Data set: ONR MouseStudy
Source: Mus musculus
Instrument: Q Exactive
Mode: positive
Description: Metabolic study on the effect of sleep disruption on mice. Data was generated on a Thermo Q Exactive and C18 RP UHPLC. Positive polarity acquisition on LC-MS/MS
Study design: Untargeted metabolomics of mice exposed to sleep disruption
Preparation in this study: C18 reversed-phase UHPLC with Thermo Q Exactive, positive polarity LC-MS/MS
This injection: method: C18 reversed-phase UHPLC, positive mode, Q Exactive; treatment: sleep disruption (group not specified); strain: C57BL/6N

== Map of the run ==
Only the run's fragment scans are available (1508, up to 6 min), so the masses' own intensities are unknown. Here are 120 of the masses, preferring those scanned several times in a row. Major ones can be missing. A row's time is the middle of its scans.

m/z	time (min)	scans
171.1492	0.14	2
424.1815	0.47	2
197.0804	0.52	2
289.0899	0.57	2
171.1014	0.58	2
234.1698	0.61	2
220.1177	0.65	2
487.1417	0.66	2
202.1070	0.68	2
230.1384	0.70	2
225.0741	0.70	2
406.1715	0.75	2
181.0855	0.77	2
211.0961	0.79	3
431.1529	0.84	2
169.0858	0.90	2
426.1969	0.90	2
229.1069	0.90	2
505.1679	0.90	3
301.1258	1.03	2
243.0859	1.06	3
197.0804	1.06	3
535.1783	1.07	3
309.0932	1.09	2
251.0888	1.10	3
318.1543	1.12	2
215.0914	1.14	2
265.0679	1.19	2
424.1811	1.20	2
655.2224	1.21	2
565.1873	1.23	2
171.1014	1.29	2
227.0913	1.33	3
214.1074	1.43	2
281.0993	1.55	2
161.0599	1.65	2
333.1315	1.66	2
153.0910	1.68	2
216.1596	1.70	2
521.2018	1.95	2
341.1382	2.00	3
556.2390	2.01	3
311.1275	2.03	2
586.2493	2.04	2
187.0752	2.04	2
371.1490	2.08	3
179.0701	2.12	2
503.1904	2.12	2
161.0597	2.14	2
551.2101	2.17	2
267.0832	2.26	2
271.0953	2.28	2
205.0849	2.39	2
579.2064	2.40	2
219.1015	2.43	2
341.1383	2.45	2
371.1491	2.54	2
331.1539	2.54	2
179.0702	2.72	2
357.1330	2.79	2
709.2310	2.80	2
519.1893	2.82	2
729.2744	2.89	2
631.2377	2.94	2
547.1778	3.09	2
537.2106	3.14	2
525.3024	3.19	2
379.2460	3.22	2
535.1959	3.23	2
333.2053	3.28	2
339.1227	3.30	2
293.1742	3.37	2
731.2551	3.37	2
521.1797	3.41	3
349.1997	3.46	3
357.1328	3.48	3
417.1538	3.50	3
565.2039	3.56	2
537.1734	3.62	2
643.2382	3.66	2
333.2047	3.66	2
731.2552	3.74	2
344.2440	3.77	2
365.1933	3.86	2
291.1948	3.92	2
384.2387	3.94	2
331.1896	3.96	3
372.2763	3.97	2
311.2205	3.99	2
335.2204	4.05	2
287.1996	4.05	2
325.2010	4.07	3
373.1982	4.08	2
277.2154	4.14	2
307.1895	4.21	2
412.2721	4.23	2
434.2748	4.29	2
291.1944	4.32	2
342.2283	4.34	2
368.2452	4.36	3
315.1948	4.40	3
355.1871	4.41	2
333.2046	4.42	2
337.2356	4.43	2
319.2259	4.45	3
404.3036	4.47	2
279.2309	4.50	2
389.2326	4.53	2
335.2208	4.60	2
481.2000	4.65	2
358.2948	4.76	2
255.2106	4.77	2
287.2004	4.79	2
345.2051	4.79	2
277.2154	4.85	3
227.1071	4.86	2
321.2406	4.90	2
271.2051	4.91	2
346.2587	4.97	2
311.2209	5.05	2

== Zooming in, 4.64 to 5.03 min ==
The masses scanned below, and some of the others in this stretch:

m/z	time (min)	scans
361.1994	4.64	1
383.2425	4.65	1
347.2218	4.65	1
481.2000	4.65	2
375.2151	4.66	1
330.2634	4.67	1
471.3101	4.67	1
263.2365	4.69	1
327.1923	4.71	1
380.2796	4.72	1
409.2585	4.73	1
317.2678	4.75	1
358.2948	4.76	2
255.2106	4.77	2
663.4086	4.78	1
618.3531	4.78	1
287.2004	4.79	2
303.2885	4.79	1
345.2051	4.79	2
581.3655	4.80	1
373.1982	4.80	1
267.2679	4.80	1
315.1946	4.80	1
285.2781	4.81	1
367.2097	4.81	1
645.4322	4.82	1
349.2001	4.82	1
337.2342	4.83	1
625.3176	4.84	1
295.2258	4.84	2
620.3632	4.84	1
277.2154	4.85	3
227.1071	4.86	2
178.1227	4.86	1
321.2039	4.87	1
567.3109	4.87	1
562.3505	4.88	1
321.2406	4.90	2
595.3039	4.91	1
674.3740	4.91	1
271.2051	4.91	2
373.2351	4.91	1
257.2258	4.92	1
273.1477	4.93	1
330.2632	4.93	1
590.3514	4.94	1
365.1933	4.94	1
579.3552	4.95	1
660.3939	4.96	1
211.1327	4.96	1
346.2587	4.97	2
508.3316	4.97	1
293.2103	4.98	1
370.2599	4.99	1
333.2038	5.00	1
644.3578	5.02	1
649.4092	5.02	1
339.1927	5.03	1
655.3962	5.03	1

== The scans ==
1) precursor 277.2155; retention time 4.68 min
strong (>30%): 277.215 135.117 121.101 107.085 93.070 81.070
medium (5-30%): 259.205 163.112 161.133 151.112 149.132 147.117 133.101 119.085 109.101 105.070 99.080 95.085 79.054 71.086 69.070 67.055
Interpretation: The ion is C18H29O2+. (p = 1.00).
Peaks: 67.055 = C5H7+; 69.070 = C5H9+; 71.086 = C5H11+; 79.054 = C6H7+ (loss of C12H22O2); 81.070 = C6H9+ (loss of C12H20O2); 93.070 = C7H9+ (loss of C11H20O2); 95.085 = C7H11+ (loss of C11H18O2); 99.080 = C6H11O+ (loss of C12H18O); 105.070 = C8H9+ (loss of C10H20O2); 107.085 = C8H11+ (loss of C10H18O2); 109.101 = C8H13+ (loss of C10H16O2); 119.085 = C9H11+ (loss of C9H18O2); 121.101 = C9H13+ (loss of C9H16O2); 133.101 = C10H13+ (loss of C8H16O2); 135.117 = C10H15+ (loss of C8H14O2); 147.117 = C11H15+ (loss of C7H14O2); 149.132 = C11H17+ (loss of C7H12O2); 151.112 = C10H15O+ (loss of C8H14O); 161.133 = C12H17+ (loss of C6H12O2); 163.112 = C11H15O+ (loss of C7H14O); 259.205 = C18H27O+ (loss of H2O); 277.215 = C18H29O2+ (precursor)

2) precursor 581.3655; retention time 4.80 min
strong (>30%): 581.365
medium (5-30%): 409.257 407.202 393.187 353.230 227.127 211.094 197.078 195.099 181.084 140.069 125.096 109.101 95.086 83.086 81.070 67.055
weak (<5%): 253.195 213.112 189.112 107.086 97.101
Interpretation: Small ions: 109.101 C8H13+, 107.086 C8H11+, 97.101 C7H13+, 95.086 C7H11+, 83.086 C6H11+, 81.070 C6H9+, 67.055 C5H7+.

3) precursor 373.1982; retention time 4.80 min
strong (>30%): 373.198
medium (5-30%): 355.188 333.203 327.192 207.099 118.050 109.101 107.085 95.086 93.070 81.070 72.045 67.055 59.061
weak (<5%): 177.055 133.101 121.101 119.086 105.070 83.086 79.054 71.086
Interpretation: Tentative composition C20H30NaO5+. (p = 0.65).
Peaks: 67.055 = C5H7+; 71.086 = C5H11+; 79.054 = C6H7+; 81.070 = C6H9+; 83.086 = C6H11+; 93.070 = C7H9+; 95.086 = C7H11+; 105.070 = C8H9+; 107.085 = C8H11+; 109.101 = C8H13+; 119.086 = C9H11+; 121.101 = C9H13+; 133.101 = C10H13+; 177.055 = C10H9O3+ (loss of C10H21NaO2); 207.099 = C10H16NaO3+ (loss of C10H14O2); 327.192 = C19H28NaO3+ (loss of CH2O2); 355.188 = C20H28NaO4+ (loss of H2O); 373.198 = C20H30NaO5+ (precursor)

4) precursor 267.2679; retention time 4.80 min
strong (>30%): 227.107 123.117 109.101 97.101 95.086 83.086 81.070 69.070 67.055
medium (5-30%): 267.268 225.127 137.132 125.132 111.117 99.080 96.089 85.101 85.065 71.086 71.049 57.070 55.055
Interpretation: Tentatively the lipid FOH 18:2 (C18H34O, [M+H]+). (p = 0.52).
Peaks: 55.055 = C4H7+; 57.070 = C4H9+; 67.055 = C5H7+; 69.070 = C5H9+ (loss of C13H26O); 71.049 = C4H7O+ (loss of C14H28); 71.086 = C5H11+ (loss of C13H24O); 81.070 = C6H9+ (loss of C12H26O); 83.086 = C6H11+ (loss of C12H24O); 85.065 = C5H9O+ (loss of C13H26); 85.101 = C6H13+ (loss of C12H22O); 95.086 = C7H11+ (loss of C11H24O); 97.101 = C7H13+ (loss of C11H22O); 99.080 = C6H11O+ (loss of C12H24); 109.101 = C8H13+ (loss of C10H22O); 111.117 = C8H15+ (loss of C10H20O); 123.117 = C9H15+ (loss of C9H20O); 125.132 = C9H17+ (loss of C9H18O); 137.132 = C10H17+ (loss of C8H18O); 267.268 = C18H35O+ (precursor)

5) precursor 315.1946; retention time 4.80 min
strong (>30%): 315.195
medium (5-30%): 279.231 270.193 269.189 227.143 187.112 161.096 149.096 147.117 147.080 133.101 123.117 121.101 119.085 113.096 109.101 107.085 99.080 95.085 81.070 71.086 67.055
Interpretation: The ion is C20H27O3+. (p = 1.00).
Peaks: 67.055 = C5H7+; 71.086 = C5H11+; 81.070 = C6H9+; 95.085 = C7H11+; 99.080 = C6H11O+; 107.085 = C8H11+; 109.101 = C8H13+; 113.096 = C7H13O+; 119.085 = C9H11+ (loss of C11H16O3); 121.101 = C9H13+ (loss of C11H14O3); 123.117 = C9H15+ (loss of C11H12O3); 133.101 = C10H13+ (loss of C10H14O3); 147.080 = C10H11O+ (loss of C10H16O2); 147.117 = C11H15+ (loss of C9H12O3); 149.096 = C10H13O+ (loss of C10H14O2); 161.096 = C11H13O+ (loss of C9H14O2); 187.112 = C13H15O+ (loss of C7H12O2); 227.143 = C16H19O+ (loss of C4H8O2); 269.189 = C19H25O+ (loss of CH2O2); 315.195 = C20H27O3+ (precursor)

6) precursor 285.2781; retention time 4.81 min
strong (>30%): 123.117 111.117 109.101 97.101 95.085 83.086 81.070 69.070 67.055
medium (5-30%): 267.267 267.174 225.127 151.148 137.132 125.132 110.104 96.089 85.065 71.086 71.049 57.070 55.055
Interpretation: The ion is C18H37O2+. (p = 1.00). Likely class: Fatty Acyls.
Peaks: 55.055 = C4H7+; 57.070 = C4H9+; 67.055 = C5H7+; 69.070 = C5H9+; 71.049 = C4H7O+; 71.086 = C5H11+; 81.070 = C6H9+; 83.086 = C6H11+; 85.065 = C5H9O+; 95.085 = C7H11+; 97.101 = C7H13+ (loss of C11H24O2); 109.101 = C8H13+; 111.117 = C8H15+ (loss of C10H22O2); 123.117 = C9H15+; 125.132 = C9H17+ (loss of C9H20O2); 137.132 = C10H17+; 151.148 = C11H19+; 267.267 = C18H35O+ (loss of H2O)

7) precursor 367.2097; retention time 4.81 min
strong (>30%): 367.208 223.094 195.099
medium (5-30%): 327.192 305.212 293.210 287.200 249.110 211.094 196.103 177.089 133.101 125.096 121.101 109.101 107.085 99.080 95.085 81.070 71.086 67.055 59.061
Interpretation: Tentative composition C18H32NaO6+. (p = 0.77).
Peaks: 67.055 = C5H7+; 71.086 = C5H11+; 81.070 = C6H9+; 95.085 = C7H11+; 99.080 = C6H11O+; 107.085 = C8H11+; 109.101 = C8H13+; 121.101 = C9H13+; 125.096 = C8H13O+; 133.101 = C10H13+; 177.089 = C9H14NaO2+ (loss of C9H18O4); 195.099 = C9H16NaO3+ (loss of C9H16O3); 211.094 = C9H16NaO4+ (loss of C9H16O2); 223.094 = C10H16NaO4+ (loss of C8H16O2); 249.110 = C12H18NaO4+ (loss of C6H14O2); 287.200 = C17H28NaO2+ (loss of CH4O4); 293.210 = C18H29O3+; 367.208 = C18H32NaO6+ (precursor)

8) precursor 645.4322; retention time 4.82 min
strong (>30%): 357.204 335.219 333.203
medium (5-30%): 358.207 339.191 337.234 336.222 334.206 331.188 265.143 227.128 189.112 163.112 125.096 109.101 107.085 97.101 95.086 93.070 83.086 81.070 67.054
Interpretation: Tentative composition C36H62NaO8+. (p = 0.61).
Peaks: 67.054 = C5H7+; 81.070 = C6H9+; 83.086 = C6H11+; 93.070 = C7H9+; 95.086 = C7H11+; 97.101 = C7H13+; 107.085 = C8H11+; 109.101 = C8H13+; 125.096 = C8H13O+; 163.112 = C11H15O+; 189.112 = C9H17O4+; 227.128 = C12H19O4+; 265.143 = C15H21O4+; 331.188 = C18H28NaO4+; 333.203 = C18H30NaO4+; 335.219 = C18H32NaO4+; 337.234 = C18H34NaO4+; 339.191 = C20H28NaO3+; 357.204 = C20H30NaO4+

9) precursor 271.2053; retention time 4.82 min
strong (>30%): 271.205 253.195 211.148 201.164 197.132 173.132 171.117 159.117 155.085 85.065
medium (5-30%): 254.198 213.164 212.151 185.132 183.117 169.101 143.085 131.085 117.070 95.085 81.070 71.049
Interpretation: The ion is C19H27O+. (p = 1.00).
Peaks: 71.049 = C4H7O+; 81.070 = C6H9+ (loss of C13H18O); 85.065 = C5H9O+ (loss of C14H18); 95.085 = C7H11+ (loss of C12H16O); 117.070 = C9H9+ (loss of C10H18O); 131.085 = C10H11+ (loss of C9H16O); 143.085 = C11H11+ (loss of C8H16O); 155.085 = C12H11+ (loss of C7H16O); 159.117 = C12H15+ (loss of C7H12O); 169.101 = C13H13+ (loss of C6H14O); 171.117 = C13H15+ (loss of C6H12O); 173.132 = C13H17+ (loss of C6H10O); 183.117 = C14H15+ (loss of C5H12O); 185.132 = C14H17+ (loss of C5H10O); 197.132 = C15H17+ (loss of C4H10O); 201.164 = C15H21+ (loss of C4H6O); 211.148 = C16H19+ (loss of C3H8O); 213.164 = C16H21+ (loss of C3H6O); 253.195 = C19H25+ (loss of H2O); 271.205 = C19H27O+ (precursor)

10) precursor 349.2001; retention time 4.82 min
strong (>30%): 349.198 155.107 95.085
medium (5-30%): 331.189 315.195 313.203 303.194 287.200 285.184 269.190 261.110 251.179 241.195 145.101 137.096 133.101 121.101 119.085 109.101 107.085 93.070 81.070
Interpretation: The ion is C20H29O5+. (p = 0.98).
Peaks: 81.070 = C6H9+; 93.070 = C7H9+; 95.085 = C7H11+; 107.085 = C8H11+; 109.101 = C8H13+; 119.085 = C9H11+; 121.101 = C9H13+; 133.101 = C10H13+; 137.096 = C9H13O+; 145.101 = C11H13+; 155.107 = C9H15O2+ (loss of C11H14O3); 241.195 = C18H25+ (loss of C2H4O5); 251.179 = C19H23+; 269.190 = C19H25O+ (loss of CH4O4); 285.184 = C19H25O2+ (loss of CH2O2 + H2O); 287.200 = C19H27O2+ (loss of CH2O3); 303.194 = C19H27O3+ (loss of CH2O2); 331.189 = C20H27O4+ (loss of H2O); 349.198 = C20H29O5+ (precursor)

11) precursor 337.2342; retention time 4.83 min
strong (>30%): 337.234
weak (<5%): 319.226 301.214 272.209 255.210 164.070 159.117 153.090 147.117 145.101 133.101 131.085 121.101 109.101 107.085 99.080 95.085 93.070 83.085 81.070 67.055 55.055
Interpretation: Ion C18H34NaO4+, likely [M+Na]+ of C18H34O4; structure open. A better scan would help confirm this. (p = 0.80).
Peaks: 55.055 = C4H7+; 67.055 = C5H7+; 81.070 = C6H9+; 83.085 = C6H11+; 93.070 = C7H9+; 95.085 = C7H11+; 99.080 = C6H11O+; 107.085 = C8H11+; 109.101 = C8H13+; 121.101 = C9H13+; 131.085 = C10H11+; 133.101 = C10H13+; 145.101 = C11H13+; 147.117 = C11H15+; 153.090 = C9H13O2+; 159.117 = C12H15+; 319.226 = C18H32NaO3+ (loss of H2O); 337.234 = C18H34NaO4+ (precursor)

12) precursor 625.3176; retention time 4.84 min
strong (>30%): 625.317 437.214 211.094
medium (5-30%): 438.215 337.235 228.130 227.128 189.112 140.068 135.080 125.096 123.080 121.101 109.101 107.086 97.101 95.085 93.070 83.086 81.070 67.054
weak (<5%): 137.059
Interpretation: Tentative composition C30H50NaO12+.
Peaks: 67.054 = C5H7+; 81.070 = C6H9+; 83.086 = C6H11+; 93.070 = C7H9+; 95.085 = C7H11+; 97.101 = C7H13+; 107.086 = C8H11+; 109.101 = C8H13+; 121.101 = C9H13+; 123.080 = C8H11O+; 125.096 = C8H13O+; 135.080 = C9H11O+; 189.112 = C9H17O4+; 211.094 = C9H16NaO4+; 227.128 = C12H19O4+; 625.317 = C30H50NaO12+ (precursor)

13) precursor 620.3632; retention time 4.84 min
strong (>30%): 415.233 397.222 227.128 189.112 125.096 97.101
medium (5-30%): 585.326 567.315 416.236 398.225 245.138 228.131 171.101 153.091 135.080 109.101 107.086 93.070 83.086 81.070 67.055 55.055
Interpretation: Tentative composition C30H54NO12+.
Peaks: 55.055 = C4H7+; 67.055 = C5H7+; 81.070 = C6H9+; 83.086 = C6H11+; 93.070 = C7H9+; 97.101 = C7H13+; 107.086 = C8H11+; 109.101 = C8H13+; 125.096 = C8H13O+; 135.080 = C9H11O+; 153.091 = C9H13O2+; 171.101 = C9H15O3+; 189.112 = C9H17O4+; 227.128 = C12H19O4+; 245.138 = C12H21O5+; 397.222 = C21H33O7+; 415.233 = C21H35O8+; 567.315 = C30H47O10+ (loss of 2 H2O + NH3); 585.326 = C30H49O11+ (loss of H2O + NH3)

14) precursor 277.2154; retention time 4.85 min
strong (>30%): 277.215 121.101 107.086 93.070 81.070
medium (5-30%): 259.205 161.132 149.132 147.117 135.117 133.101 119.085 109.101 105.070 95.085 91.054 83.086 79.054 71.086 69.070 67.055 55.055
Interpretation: The ion is C18H29O2+. (p = 1.00).
Peaks: 55.055 = C4H7+; 67.055 = C5H7+; 69.070 = C5H9+; 71.086 = C5H11+; 79.054 = C6H7+ (loss of C12H22O2); 81.070 = C6H9+ (loss of C12H20O2); 83.086 = C6H11+ (loss of C12H18O2); 91.054 = C7H7+ (loss of C11H22O2); 93.070 = C7H9+ (loss of C11H20O2); 95.085 = C7H11+ (loss of C11H18O2); 105.070 = C8H9+ (loss of C10H20O2); 107.086 = C8H11+ (loss of C10H18O2); 109.101 = C8H13+ (loss of C10H16O2); 119.085 = C9H11+ (loss of C9H18O2); 121.101 = C9H13+ (loss of C9H16O2); 133.101 = C10H13+ (loss of C8H16O2); 135.117 = C10H15+ (loss of C8H14O2); 147.117 = C11H15+ (loss of C7H14O2); 149.132 = C11H17+ (loss of C7H12O2); 161.132 = C12H17+ (loss of C6H12O2); 259.205 = C18H27O+ (loss of H2O); 277.215 = C18H29O2+ (precursor)

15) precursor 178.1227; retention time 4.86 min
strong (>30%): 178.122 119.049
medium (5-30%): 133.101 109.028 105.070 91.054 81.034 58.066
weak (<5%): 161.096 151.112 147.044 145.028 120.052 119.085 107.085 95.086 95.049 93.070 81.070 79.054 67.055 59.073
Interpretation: The ion is C11H16NO+. (p = 1.00).
Candidates for C11H16NO [M]+, with the chance of each: (2-formylphenyl)methyl-trimethylazanium, C[N+](C)(C)Cc1ccccc1C=O, p=0.16; trimethyl(phenacyl)azanium, C[N+](C)(C)CC(=O)c1ccccc1, p=0.09; (3-formylphenyl)methyl-trimethylazanium, C[N+](C)(C)Cc1cccc(C=O)c1, p=0.06; something else, p=0.69
Peaks: 58.066 = C3H8N+ (loss of C8H8O); 67.055 = C5H7+ (loss of C6H9NO); 79.054 = C6H7+ (loss of C5H9NO); 81.034 = C5H5O+ (loss of C6H11N); 81.070 = C6H9+ (loss of C5H7NO); 91.054 = C7H7+ (loss of C4H9NO); 93.070 = C7H9+ (loss of C4H7NO); 95.086 = C7H11+ (loss of C4H5NO); 105.070 = C8H9+ (loss of C3H7NO); 107.085 = C8H11+ (loss of C3H5NO); 119.049 = C8H7O+ (loss of C3H9N); 119.085 = C9H11+ (loss of C2H5NO); 133.101 = C10H13+ (loss of CH3NO); 151.112 = C10H15O+ (loss of HCN); 161.096 = C11H13O+ (loss of NH3); 178.122 = C11H16NO+ (precursor)

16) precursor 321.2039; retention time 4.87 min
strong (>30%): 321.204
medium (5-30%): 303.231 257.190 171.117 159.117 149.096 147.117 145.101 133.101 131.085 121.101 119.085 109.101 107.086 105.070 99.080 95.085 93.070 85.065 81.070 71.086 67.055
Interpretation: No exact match. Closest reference: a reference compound, CC1CCC2(CO)C(C(=O)O)=CCCC2C1(C)CCC(CO)CCO ([M+H-2H2O]+ 319.2268), shifted by +1.9793 (+O -CH2). Ion formula C19H29O4+. The link is tentative.
Peaks: 67.055 = C5H7+; 81.070 = C6H9+; 85.065 = C5H9O+; 93.070 = C7H9+; 95.085 = C7H11+; 105.070 = C8H9+; 107.086 = C8H11+; 109.101 = C8H13+; 119.085 = C9H11+; 121.101 = C9H13+; 131.085 = C10H11+ (loss of C9H18O4); 133.101 = C10H13+ (loss of C9H16O4); 145.101 = C11H13+ (loss of C8H16O4); 147.117 = C11H15+ (loss of C8H14O4); 149.096 = C10H13O+ (loss of C9H16O3); 159.117 = C12H15+ (loss of C7H14O4); 171.117 = C13H15+ (loss of C6H14O4); 257.190 = C18H25O+ (loss of CH2O2 + H2O); 321.204 = C19H29O4+ (precursor)

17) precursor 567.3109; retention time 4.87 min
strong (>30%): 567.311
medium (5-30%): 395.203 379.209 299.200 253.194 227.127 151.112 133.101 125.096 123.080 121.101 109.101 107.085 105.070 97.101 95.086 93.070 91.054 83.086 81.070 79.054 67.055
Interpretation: Small ions: 151.112 C10H15O+, 133.101 C10H13+, 121.101 C9H13+, 109.101 C8H13+, 107.085 C8H11+, 105.070 C8H9+, 97.101 C7H13+, 95.086 C7H11+, 93.070 C7H9+, 91.054 C7H7+, 83.086 C6H11+, 81.070 C6H9+, 79.054 C6H7+, 67.055 C5H7+. Commonly read as 91.054 (benzyl or tropylium), though other structures fit. Candidate ion formulas, none certain: C25H47N2O12+, score 0.12.

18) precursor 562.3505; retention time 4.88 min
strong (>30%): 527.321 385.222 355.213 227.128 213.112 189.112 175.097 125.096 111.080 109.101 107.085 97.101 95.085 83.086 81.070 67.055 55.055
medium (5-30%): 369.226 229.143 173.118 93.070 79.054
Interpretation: Small ions: 173.118 C9H17O3+, 109.101 C8H13+, 107.085 C8H11+, 97.101 C7H13+, 95.085 C7H11+, 93.070 C7H9+, 83.086 C6H11+, 81.070 C6H9+, 79.054 C6H7+, 67.055 C5H7+, 55.055 C4H7+.

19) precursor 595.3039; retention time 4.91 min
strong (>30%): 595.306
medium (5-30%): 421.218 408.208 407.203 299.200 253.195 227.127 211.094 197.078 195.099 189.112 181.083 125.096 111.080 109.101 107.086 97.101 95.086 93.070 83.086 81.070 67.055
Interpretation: Small ions: 109.101 C8H13+, 107.086 C8H11+, 97.101 C7H13+, 95.086 C7H11+, 93.070 C7H9+, 83.086 C6H11+, 81.070 C6H9+, 67.055 C5H7+.

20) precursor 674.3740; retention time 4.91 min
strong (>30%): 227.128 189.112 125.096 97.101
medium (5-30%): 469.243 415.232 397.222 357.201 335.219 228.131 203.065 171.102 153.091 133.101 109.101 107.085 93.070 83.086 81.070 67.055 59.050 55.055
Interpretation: Small ions: 171.102 C9H15O3+, 133.101 C10H13+, 109.101 C8H13+, 107.085 C8H11+, 97.101 C7H13+, 93.070 C7H9+, 83.086 C6H11+, 81.070 C6H9+, 67.055 C5H7+, 59.050 C3H7O+, 55.055 C4H7+.

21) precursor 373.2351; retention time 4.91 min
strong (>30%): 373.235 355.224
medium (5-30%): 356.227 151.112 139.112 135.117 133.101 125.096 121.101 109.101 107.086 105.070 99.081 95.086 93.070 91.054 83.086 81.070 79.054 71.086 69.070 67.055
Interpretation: Ion C21H34NaO4+, likely [M+Na]+ of C21H34O4; structure open. A better scan would help confirm this. (p = 0.87).
Peaks: 67.055 = C5H7+; 69.070 = C5H9+; 71.086 = C5H11+; 79.054 = C6H7+; 81.070 = C6H9+; 83.086 = C6H11+; 91.054 = C7H7+; 93.070 = C7H9+; 95.086 = C7H11+; 99.081 = C6H11O+; 105.070 = C8H9+; 107.086 = C8H11+; 109.101 = C8H13+; 121.101 = C9H13+; 125.096 = C8H13O+; 133.101 = C10H13+; 135.117 = C10H15+; 139.112 = C9H15O+; 151.112 = C10H15O+; 355.224 = C21H32NaO3+ (loss of H2O); 373.235 = C21H34NaO4+ (precursor)

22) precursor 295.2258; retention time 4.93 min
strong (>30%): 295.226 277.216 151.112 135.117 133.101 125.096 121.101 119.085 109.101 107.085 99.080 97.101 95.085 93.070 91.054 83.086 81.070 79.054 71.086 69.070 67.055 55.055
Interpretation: The ion is C18H31O3+. (p = 1.00).
Peaks: 55.055 = C4H7+; 67.055 = C5H7+; 69.070 = C5H9+; 71.086 = C5H11+; 79.054 = C6H7+; 81.070 = C6H9+; 83.086 = C6H11+; 91.054 = C7H7+; 93.070 = C7H9+; 95.085 = C7H11+; 97.101 = C7H13+ (loss of C11H18O3); 99.080 = C6H11O+ (loss of C12H20O2); 107.085 = C8H11+ (loss of C10H20O3); 109.101 = C8H13+ (loss of C10H18O3); 119.085 = C9H11+ (loss of C9H20O3); 121.101 = C9H13+ (loss of C9H18O3); 125.096 = C8H13O+ (loss of C10H18O2); 133.101 = C10H13+ (loss of C8H18O3); 135.117 = C10H15+ (loss of C8H16O3); 151.112 = C10H15O+ (loss of C8H16O2); 277.216 = C18H29O2+ (loss of H2O); 295.226 = C18H31O3+ (precursor)

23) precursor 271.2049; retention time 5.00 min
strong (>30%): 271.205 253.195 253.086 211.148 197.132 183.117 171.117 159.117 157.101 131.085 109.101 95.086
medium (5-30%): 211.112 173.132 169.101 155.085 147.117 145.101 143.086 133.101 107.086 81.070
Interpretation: The ion is C19H27O+. (p = 1.00).
Peaks: 81.070 = C6H9+ (loss of C13H18O); 95.086 = C7H11+ (loss of C12H16O); 107.086 = C8H11+ (loss of C11H16O); 109.101 = C8H13+ (loss of C11H14O); 131.085 = C10H11+ (loss of C9H16O); 133.101 = C10H13+ (loss of C9H14O); 143.086 = C11H11+ (loss of C8H16O); 145.101 = C11H13+ (loss of C8H14O); 147.117 = C11H15+ (loss of C8H12O); 155.085 = C12H11+ (loss of C7H16O); 157.101 = C12H13+ (loss of C7H14O); 159.117 = C12H15+ (loss of C7H12O); 169.101 = C13H13+ (loss of C6H14O); 171.117 = C13H15+ (loss of C6H12O); 173.132 = C13H17+ (loss of C6H10O); 183.117 = C14H15+ (loss of C5H12O); 197.132 = C15H17+ (loss of C4H10O); 211.148 = C16H19+ (loss of C3H8O); 253.195 = C19H25+ (loss of H2O); 271.205 = C19H27O+ (precursor)

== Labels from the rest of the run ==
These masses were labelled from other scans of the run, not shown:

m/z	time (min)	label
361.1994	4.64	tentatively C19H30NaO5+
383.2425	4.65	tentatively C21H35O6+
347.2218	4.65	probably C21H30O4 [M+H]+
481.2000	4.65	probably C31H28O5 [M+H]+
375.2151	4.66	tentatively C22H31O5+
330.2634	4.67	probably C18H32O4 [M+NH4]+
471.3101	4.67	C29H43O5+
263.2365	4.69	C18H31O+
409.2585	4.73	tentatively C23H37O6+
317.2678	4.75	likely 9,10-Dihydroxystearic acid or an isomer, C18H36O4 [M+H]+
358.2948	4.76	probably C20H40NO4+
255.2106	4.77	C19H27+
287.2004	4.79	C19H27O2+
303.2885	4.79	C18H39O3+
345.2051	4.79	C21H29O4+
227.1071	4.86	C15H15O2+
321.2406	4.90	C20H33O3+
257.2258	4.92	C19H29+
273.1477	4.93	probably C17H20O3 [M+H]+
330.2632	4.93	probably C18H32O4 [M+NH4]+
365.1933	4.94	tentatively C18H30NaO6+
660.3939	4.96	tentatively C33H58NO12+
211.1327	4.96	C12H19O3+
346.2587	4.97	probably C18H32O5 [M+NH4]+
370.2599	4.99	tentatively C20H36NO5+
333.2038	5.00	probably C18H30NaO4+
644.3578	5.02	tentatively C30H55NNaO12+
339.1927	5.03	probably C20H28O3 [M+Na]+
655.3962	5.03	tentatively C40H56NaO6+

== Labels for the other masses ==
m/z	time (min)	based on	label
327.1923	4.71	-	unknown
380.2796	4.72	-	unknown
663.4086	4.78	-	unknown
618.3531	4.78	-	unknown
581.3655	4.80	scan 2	unknown
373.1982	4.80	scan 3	tentatively C20H30NaO5+
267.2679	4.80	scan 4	tentatively FOH 18:2, C18H34O [M+H]+
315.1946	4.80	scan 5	C20H27O3+
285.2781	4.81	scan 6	C18H37O2+
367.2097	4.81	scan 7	tentatively C18H32NaO6+
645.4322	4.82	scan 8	tentatively C36H62NaO8+
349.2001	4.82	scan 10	C20H29O5+
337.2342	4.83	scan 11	probably C18H34O4 [M+Na]+
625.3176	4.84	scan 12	tentatively C30H50NaO12+
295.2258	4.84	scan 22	C18H31O3+
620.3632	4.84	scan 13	tentatively C30H54NO12+
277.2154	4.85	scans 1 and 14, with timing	probably [M+H-2H2O]+ of the molecule that gives 330.2632 (C18H32O4)
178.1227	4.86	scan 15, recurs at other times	C11H16NO+ (perhaps background, or a peak's tail)
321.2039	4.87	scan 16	C19H29O4+
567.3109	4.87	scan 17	unknown
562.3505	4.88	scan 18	unknown
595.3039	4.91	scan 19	unknown
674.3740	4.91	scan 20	unknown
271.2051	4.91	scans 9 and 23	C19H27O+
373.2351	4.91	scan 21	probably C21H34O4 [M+Na]+
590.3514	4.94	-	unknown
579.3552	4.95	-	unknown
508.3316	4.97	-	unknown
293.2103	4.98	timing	probably [M+H-2H2O]+ of the molecule that gives 346.2587 (C18H32O5)
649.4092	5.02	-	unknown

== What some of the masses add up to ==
- At 4.93 min, 2 masses probably come from one molecule, C18H32O4: 330.2632 [M+NH4]+ and 277.2154 [M+H-2H2O]+.
- At 4.97 min, 2 masses probably come from one molecule, C18H32O5: 346.2587 [M+NH4]+ and 293.2103 [M+H-2H2O]+.